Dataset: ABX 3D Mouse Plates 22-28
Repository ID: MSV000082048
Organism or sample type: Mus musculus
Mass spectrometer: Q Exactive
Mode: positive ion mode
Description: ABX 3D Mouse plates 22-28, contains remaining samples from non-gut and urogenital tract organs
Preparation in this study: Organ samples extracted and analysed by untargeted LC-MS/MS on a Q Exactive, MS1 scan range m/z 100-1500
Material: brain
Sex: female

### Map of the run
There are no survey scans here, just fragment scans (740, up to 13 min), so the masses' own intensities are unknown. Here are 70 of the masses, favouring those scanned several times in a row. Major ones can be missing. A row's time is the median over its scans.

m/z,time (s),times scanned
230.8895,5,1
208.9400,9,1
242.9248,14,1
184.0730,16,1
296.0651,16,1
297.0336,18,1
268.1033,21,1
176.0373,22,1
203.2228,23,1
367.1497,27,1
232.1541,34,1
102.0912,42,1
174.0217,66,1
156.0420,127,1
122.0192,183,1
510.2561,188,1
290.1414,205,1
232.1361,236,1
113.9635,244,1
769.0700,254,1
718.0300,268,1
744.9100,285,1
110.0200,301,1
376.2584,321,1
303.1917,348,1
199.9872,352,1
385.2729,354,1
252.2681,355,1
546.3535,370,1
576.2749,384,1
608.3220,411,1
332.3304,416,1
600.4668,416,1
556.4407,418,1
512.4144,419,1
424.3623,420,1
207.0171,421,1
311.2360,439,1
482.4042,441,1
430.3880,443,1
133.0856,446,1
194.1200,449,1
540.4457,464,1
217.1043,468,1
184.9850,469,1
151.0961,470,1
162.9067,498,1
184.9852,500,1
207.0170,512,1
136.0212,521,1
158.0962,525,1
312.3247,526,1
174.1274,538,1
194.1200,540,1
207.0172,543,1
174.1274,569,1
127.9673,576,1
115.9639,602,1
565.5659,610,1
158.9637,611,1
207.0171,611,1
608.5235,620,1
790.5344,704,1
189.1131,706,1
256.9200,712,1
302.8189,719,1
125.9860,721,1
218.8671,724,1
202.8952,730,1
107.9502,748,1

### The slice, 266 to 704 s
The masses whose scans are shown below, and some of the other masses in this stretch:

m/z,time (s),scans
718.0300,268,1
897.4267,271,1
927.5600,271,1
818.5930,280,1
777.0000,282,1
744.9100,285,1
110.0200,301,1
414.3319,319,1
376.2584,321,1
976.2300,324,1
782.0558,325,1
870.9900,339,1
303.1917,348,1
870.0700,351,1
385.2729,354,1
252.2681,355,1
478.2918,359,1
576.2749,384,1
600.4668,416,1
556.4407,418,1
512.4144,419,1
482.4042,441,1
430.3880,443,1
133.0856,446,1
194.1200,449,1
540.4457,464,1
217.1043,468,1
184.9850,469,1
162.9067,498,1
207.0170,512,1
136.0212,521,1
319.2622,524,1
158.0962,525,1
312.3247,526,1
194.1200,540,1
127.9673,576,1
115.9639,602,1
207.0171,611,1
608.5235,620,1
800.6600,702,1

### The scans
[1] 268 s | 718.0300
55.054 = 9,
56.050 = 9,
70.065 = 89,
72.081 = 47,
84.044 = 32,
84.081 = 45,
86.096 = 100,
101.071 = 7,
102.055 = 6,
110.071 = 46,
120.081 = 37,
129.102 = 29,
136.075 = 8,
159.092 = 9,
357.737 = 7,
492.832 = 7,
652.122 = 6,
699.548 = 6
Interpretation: Fragments with one fitting formula: 159.092 C10H11N2+, 129.102 C6H13N2O+, 120.081 C8H10N+, 110.071 C5H8N3+, 102.055 C4H8NO2+, 101.071 C4H9N2O+, 86.096 C5H12N+, 84.081 C5H10N+, 84.044 C4H6NO+, 72.081 C4H10N+, 70.065 C4H8N+, 56.050 C3H6N+, 55.054 C4H7+.

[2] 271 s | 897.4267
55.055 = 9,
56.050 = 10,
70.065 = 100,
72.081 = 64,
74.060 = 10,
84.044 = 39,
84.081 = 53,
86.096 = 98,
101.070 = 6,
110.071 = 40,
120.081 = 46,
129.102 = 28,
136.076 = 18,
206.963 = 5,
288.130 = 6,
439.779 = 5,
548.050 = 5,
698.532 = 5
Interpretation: Fragments with one fitting formula: 136.076 C8H10NO+, 129.102 C6H13N2O+, 120.081 C8H10N+, 110.071 C5H8N3+, 101.070 C4H9N2O+, 86.096 C5H12N+, 84.081 C5H10N+, 84.044 C4H6NO+, 74.060 C3H8NO+, 72.081 C4H10N+, 70.065 C4H8N+, 56.050 C3H6N+, 55.055 C4H7+.

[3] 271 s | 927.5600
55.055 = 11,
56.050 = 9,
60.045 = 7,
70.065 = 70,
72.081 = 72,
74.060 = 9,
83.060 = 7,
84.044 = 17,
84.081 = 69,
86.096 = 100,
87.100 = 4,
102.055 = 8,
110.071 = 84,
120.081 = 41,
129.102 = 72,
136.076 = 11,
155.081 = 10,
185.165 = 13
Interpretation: Fragments with one fitting formula: 155.081 C7H11N2O2+, 136.076 C8H10NO+, 129.102 C6H13N2O+, 120.081 C8H10N+, 110.071 C5H8N3+, 102.055 C4H8NO2+, 86.096 C5H12N+, 84.081 C5H10N+, 84.044 C4H6NO+, 83.060 C4H7N2+, 74.060 C3H8NO+, 72.081 C4H10N+, 70.065 C4H8N+, 60.045 C2H6NO+, 56.050 C3H6N+, 55.055 C4H7+.

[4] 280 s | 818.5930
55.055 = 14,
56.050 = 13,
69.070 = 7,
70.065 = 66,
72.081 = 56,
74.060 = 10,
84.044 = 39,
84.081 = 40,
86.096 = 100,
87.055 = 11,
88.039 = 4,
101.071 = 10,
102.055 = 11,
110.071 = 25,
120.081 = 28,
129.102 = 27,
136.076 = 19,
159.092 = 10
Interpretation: Fragments with one fitting formula: 159.092 C10H11N2+, 136.076 C8H10NO+, 129.102 C6H13N2O+, 120.081 C8H10N+, 110.071 C5H8N3+, 102.055 C4H8NO2+, 101.071 C4H9N2O+, 87.055 C3H7N2O+, 86.096 C5H12N+, 84.081 C5H10N+, 84.044 C4H6NO+, 74.060 C3H8NO+, 72.081 C4H10N+, 70.065 C4H8N+, 69.070 C5H9+, 56.050 C3H6N+, 55.055 C4H7+.

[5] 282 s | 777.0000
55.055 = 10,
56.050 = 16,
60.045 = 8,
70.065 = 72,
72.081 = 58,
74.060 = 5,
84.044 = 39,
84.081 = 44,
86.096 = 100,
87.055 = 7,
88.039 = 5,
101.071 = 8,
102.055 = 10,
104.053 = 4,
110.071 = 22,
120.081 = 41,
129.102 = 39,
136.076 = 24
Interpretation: Fragments with one fitting formula: 136.076 C8H10NO+, 129.102 C6H13N2O+, 120.081 C8H10N+, 110.071 C5H8N3+, 102.055 C4H8NO2+, 101.071 C4H9N2O+, 87.055 C3H7N2O+, 86.096 C5H12N+, 84.081 C5H10N+, 84.044 C4H6NO+, 72.081 C4H10N+, 70.065 C4H8N+, 60.045 C2H6NO+, 56.050 C3H6N+, 55.055 C4H7+.

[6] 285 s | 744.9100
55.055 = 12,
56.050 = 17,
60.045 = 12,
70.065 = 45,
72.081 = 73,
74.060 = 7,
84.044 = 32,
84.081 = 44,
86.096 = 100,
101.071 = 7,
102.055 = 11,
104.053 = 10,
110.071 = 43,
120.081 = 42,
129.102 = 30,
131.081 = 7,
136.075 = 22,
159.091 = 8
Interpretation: Fragments with one fitting formula: 159.091 C10H11N2+, 136.075 C8H10NO+, 131.081 C5H11N2O2+, 129.102 C6H13N2O+, 120.081 C8H10N+, 110.071 C5H8N3+, 102.055 C4H8NO2+, 101.071 C4H9N2O+, 86.096 C5H12N+, 84.081 C5H10N+, 84.044 C4H6NO+, 74.060 C3H8NO+, 72.081 C4H10N+, 70.065 C4H8N+, 60.045 C2H6NO+, 56.050 C3H6N+, 55.055 C4H7+.

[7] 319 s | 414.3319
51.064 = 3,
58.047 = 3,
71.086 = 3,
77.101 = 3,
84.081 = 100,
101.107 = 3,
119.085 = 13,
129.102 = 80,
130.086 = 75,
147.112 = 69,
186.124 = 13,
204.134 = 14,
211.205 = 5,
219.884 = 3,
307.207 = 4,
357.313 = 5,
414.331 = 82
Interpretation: Ion C22H44N3O4+, likely [M+H]+ of C22H43N3O4; structure open.
Fragment ions: 414.331 precursor | 211.205 C14H27O+ | 204.134 C8H18N3O3+ | 186.124 C8H16N3O2+ | 147.112 C6H15N2O2+ | 130.086 C6H12NO2+ | 129.102 C6H13N2O+ | 119.085 C9H11+ | 84.081 C5H10N+
Ranked candidates for C22H43N3O4 [M+H]+: CCCCCCCCCCCCCC(=O)NCC(=O)NC(CCCCN)C(=O)O (in silico) 0.22 | none of these 0.78

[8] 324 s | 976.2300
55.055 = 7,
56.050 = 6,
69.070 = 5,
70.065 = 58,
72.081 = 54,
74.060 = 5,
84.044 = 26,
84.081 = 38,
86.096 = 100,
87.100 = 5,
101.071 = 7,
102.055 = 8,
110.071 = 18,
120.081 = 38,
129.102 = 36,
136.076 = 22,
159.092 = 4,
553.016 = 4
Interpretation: Fragments with one fitting formula: 136.076 C8H10NO+, 129.102 C6H13N2O+, 120.081 C8H10N+, 110.071 C5H8N3+, 102.055 C4H8NO2+, 101.071 C4H9N2O+, 86.096 C5H12N+, 84.081 C5H10N+, 84.044 C4H6NO+, 74.060 C3H8NO+, 72.081 C4H10N+, 70.065 C4H8N+, 56.050 C3H6N+, 55.055 C4H7+.

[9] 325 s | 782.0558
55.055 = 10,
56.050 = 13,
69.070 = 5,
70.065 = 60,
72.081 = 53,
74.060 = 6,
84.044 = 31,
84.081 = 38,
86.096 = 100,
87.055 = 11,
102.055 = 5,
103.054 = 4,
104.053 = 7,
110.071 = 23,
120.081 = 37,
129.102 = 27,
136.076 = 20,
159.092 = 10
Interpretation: Fragments with one fitting formula: 159.092 C10H11N2+, 136.076 C8H10NO+, 129.102 C6H13N2O+, 120.081 C8H10N+, 110.071 C5H8N3+, 87.055 C3H7N2O+, 86.096 C5H12N+, 84.081 C5H10N+, 84.044 C4H6NO+, 74.060 C3H8NO+, 72.081 C4H10N+, 70.065 C4H8N+, 56.050 C3H6N+, 55.055 C4H7+.

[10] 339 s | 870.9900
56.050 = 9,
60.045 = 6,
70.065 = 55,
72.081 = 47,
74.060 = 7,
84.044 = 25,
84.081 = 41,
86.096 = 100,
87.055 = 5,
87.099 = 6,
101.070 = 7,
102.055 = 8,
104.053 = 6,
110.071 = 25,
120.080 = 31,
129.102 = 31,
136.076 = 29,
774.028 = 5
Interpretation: Fragments with one fitting formula: 136.076 C8H10NO+, 129.102 C6H13N2O+, 120.080 C8H10N+, 110.071 C5H8N3+, 102.055 C4H8NO2+, 101.070 C4H9N2O+, 86.096 C5H12N+, 84.081 C5H10N+, 84.044 C4H6NO+, 74.060 C3H8NO+, 72.081 C4H10N+, 70.065 C4H8N+, 60.045 C2H6NO+, 56.050 C3H6N+.

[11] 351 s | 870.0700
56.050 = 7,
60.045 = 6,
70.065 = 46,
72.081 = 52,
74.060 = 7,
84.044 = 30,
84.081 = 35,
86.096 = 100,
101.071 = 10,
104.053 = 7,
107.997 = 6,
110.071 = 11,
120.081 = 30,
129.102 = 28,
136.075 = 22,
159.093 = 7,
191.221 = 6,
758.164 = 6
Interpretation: Fragments with one fitting formula: 136.075 C8H10NO+, 129.102 C6H13N2O+, 120.081 C8H10N+, 110.071 C5H8N3+, 101.071 C4H9N2O+, 86.096 C5H12N+, 84.081 C5H10N+, 84.044 C4H6NO+, 74.060 C3H8NO+, 72.081 C4H10N+, 70.065 C4H8N+, 60.045 C2H6NO+, 56.050 C3H6N+.

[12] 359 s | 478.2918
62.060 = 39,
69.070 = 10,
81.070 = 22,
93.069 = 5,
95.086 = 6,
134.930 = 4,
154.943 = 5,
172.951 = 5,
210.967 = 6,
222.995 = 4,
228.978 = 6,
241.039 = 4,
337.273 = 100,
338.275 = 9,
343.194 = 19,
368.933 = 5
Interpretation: LPE 18:2, C23H44NO7P, [M+H]+; lysophosphatidylethanolamine by its class-specific fragments.
Fragment ions: 337.273 C21H37O3+ | 95.086 C7H11+ | 93.069 C7H9+ | 81.070 C6H9+ | 69.070 C5H9+ | 62.060 C2H8NO+

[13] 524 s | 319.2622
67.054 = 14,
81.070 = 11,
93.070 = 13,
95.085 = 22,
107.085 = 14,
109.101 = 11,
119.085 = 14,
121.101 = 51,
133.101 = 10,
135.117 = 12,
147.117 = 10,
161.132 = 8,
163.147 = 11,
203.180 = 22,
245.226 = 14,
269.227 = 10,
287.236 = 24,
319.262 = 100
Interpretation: The ion is C21H35O2+.
Fragment ions: 319.262 precursor | 287.236 C20H31O+ loss of CH4O | 269.227 C20H29+ | 245.226 C18H29+ loss of C3H6O2 | 203.180 C15H23+ | 163.147 C12H19+ | 161.132 C12H17+ | 147.117 C11H15+ | 135.117 C10H15+ | 133.101 C10H13+ | 121.101 C9H13+ | 119.085 C9H11+ | 109.101 C8H13+ | 107.085 C8H11+ | 95.085 C7H11+ | 93.070 C7H9+ | 81.070 C6H9+ | 67.054 C5H7+

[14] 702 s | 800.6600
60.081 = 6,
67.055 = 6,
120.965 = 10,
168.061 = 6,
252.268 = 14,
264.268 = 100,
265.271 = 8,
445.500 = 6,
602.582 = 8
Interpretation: Lipid HexCer 40:1;O3 (C46H89NO9, [M+H]+); chains and positions are not fixed.
Fragment ions: 264.268 C18H34N+ | 252.268 C17H34N+ | 67.055 C5H7+ | 60.081 C3H10N+

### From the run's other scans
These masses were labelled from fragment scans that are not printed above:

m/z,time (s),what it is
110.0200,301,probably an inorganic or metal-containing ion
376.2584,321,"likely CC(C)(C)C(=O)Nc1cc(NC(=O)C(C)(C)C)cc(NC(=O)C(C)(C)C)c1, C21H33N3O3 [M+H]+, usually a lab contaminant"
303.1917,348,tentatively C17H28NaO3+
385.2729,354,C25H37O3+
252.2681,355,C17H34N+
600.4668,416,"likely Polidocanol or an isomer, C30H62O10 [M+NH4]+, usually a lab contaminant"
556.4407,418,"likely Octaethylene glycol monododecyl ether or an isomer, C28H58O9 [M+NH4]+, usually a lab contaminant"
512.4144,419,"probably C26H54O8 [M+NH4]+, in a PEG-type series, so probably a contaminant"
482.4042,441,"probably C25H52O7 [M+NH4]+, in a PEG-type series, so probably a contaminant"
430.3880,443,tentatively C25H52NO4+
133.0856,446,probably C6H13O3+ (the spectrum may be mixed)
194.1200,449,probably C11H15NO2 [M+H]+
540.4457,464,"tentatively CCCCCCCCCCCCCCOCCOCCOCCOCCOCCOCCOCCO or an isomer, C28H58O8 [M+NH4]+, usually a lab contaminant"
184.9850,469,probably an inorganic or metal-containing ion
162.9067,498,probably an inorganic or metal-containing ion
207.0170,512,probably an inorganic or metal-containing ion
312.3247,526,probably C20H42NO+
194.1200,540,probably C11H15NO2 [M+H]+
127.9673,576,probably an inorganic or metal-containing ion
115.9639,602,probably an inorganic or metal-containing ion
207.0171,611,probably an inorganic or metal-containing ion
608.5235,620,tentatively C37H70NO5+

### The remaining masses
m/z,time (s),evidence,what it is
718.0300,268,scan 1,unknown
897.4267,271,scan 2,unknown
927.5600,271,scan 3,unknown
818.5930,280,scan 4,unknown
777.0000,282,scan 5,unknown
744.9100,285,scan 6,unknown
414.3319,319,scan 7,probably C22H43N3O4 [M+H]+
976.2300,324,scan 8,unknown
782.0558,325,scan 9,unknown
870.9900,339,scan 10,unknown
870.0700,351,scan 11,unknown
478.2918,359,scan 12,"LPE 18:2, C23H44NO7P [M+H]+"
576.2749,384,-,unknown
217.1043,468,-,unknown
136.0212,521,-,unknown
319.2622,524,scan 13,C21H35O2+
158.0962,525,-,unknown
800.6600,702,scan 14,"HexCer 40:1;O3, C46H89NO9 [M+H]+"